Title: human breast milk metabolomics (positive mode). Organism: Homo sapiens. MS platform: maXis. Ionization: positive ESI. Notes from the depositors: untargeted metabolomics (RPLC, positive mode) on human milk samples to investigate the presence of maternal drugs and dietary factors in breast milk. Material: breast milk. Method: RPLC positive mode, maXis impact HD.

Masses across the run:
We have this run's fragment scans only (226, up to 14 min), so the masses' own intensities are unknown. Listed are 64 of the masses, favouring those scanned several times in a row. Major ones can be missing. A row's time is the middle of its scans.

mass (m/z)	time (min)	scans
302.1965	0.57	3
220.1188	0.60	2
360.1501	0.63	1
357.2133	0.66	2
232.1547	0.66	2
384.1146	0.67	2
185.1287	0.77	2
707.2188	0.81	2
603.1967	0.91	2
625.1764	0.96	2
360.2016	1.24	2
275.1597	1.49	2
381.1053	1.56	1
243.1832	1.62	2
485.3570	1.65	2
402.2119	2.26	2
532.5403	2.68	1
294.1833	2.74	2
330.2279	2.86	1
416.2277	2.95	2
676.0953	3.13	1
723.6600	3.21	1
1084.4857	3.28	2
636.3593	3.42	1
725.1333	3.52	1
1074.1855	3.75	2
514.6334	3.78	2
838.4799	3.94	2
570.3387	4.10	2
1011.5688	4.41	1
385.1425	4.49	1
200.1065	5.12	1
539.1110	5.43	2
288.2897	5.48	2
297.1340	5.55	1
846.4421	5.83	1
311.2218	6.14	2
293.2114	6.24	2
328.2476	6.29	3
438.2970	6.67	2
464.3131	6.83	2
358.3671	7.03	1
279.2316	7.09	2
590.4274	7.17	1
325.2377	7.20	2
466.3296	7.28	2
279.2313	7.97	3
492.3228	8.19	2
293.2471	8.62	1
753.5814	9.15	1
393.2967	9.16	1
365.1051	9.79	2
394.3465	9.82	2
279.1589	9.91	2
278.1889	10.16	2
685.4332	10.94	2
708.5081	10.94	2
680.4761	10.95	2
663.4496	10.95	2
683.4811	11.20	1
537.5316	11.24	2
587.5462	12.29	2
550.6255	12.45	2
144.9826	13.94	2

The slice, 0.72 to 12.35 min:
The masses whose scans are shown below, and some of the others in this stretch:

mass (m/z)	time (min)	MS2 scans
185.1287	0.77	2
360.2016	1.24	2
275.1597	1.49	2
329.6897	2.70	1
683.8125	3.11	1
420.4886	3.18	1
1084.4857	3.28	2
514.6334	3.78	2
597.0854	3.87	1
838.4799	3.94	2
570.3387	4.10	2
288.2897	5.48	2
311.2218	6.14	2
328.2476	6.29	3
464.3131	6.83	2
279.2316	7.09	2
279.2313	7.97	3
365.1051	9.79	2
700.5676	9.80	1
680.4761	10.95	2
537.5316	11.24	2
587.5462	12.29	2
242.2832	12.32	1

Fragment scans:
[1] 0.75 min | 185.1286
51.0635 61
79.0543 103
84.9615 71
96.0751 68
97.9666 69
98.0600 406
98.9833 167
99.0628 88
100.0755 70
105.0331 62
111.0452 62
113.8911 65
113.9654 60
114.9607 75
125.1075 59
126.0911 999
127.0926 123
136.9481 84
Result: Tentatively N-[3-(2-oxopyrrolidin-1-yl)propyl]acetamide, CC(=O)NCCCN1CCCC1=O (C9H16N2O2, [M+H]+). Confidence 0.70.
Ranked candidates for C9H16N2O2 [M+H]+: 0.70 N-[3-(2-oxopyrrolidin-1-yl)propyl]acetamide, CC(=O)NCCCN1CCCC1=O; 0.30 other
Fragment ions: m/z 79.0543 C6H7+; m/z 98.0600 C5H8NO+ (C4H9NO lost); m/z 100.0755 C5H10NO+ (C4H7NO lost); m/z 111.0452 C6H7O2+ (C3H10N2 lost); m/z 125.1075 C7H13N2+ (C2H4O2 lost); m/z 126.0911 C7H12NO+ (C2H5NO lost)

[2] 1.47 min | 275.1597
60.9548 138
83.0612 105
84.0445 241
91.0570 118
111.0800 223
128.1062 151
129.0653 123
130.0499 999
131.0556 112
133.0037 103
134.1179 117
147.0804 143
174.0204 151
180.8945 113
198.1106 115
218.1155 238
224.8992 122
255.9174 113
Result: Likely formula C12H22N2O5 ([M+H]+, ion C12H23N2O5+). Confidence 0.78. Class: Carboxylic acids and derivatives.
Ranked candidates for C12H22N2O5 [M+H]+: 0.06 5-amino-2-(3-hydroxyheptanoylamino)-5-oxopentanoic acid, CCCCC(O)CC(=O)NC(CCC(N)=O)C(=O)O (in silico); 0.05 N(2)-(3-hydroxy-3-methylhexanoyl)-glutamine, CCCC(C)(O)CC(=O)NC(CCC(N)=O)C(=O)O; 0.89 other
Fragment ions: m/z 83.0612 C4H7N2+; m/z 84.0445 C4H6NO+; m/z 111.0800 C7H11O+; m/z 128.1062 C7H14NO+; m/z 129.0653 C5H9N2O2+; m/z 130.0499 C5H8NO3+; m/z 134.1179 C6H16NO2+; m/z 147.0804 C10H11O+

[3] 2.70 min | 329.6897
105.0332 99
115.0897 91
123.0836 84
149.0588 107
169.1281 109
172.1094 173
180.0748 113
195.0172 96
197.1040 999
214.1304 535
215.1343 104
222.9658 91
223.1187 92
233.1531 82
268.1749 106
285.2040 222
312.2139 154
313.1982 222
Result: Unknown.

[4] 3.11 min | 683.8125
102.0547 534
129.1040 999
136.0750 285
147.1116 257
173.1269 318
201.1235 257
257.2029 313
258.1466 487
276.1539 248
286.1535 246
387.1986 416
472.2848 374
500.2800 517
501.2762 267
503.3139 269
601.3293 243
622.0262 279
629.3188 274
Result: Low-mass fragments fit 147.1116 C6H15N2O2+, 129.1040 C6H13N2O+, 102.0547 C4H8NO2+.

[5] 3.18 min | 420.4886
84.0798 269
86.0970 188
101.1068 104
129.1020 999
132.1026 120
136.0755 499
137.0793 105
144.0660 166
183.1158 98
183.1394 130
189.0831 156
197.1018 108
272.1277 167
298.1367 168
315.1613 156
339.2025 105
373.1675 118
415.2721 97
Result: Low-mass fragments fit 101.1068 C5H13N2+, 86.0970 C5H12N+, 84.0798 C5H10N+. Commonly read as 86.0970 (leucine or isoleucine immonium), 84.0798 (lysine or pipecolate immonium), though other structures fit.

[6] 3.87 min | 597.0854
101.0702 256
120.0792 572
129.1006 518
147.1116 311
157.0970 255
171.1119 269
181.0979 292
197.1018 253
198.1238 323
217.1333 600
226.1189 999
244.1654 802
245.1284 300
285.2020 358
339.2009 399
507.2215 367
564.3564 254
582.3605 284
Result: Low-mass fragments fit 147.1116 C6H15N2O2+, 101.0702 C4H9N2O+.

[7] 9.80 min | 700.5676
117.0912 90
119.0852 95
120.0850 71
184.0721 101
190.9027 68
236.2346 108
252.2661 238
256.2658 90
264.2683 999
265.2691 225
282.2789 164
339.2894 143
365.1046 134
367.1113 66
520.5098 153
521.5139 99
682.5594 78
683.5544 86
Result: A weak lead: HexCer 34:1;O2, C40H77NO8, [M+H]+. Confidence 0.64.
Fragment ions: m/z 117.0912 C6H13O2+; m/z 119.0852 C9H11+; m/z 256.2658 C16H34NO+; m/z 264.2683 C18H34N+; m/z 282.2789 C18H36NO+; m/z 339.2894 C21H39O3+; m/z 520.5098 C34H66NO2+; m/z 521.5139 C38H65+; m/z 682.5594 C40H76NO7+ (H2O lost)

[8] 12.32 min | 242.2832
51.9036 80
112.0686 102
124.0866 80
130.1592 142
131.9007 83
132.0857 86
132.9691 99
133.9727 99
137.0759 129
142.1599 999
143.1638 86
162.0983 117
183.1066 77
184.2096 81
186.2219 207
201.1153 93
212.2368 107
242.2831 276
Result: [M]+ of C16H36N; probably Tetrabutylammonium, CCCC[N+](CCCC)(CCCC)CCCC or a near isomer. Confidence 0.71. Class: Organonitrogen compounds.
Ranked candidates for C16H36N [M]+: 0.42 Tetrabutylammonium, CCCC[N+](CCCC)(CCCC)CCCC; 0.58 other
Fragment ions: m/z 130.1592 C8H20N+; m/z 142.1599 C9H20N+; m/z 186.2219 C12H28N+ (C4H8 lost); m/z 212.2368 C14H30N+ (C2H6 lost); m/z 242.2831 C16H36N+ precursor

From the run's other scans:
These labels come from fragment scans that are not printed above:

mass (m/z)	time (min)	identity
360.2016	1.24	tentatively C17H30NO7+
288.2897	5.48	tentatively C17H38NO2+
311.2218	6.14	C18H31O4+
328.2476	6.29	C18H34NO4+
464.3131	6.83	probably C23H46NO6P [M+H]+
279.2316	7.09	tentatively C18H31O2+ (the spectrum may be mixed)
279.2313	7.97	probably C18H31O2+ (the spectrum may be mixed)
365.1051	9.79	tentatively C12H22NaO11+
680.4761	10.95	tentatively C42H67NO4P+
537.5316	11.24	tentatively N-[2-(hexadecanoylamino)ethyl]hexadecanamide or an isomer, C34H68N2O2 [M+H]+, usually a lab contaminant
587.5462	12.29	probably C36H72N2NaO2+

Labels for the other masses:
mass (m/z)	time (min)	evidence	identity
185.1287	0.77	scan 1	tentatively N-[3-(2-oxopyrrolidin-1-yl)propyl]acetamide, C9H16N2O2 [M+H]+
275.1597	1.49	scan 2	probably C12H22N2O5 [M+H]+
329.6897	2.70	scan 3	unknown
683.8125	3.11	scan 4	unknown
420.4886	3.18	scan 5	unknown
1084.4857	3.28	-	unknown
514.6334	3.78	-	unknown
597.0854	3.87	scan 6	unknown
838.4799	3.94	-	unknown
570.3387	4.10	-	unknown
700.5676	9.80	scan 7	tentatively HexCer 34:1;O2, C40H77NO8 [M+H]+
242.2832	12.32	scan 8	likely Tetrabutylammonium or an isomer, C16H36N [M]+, usually a lab contaminant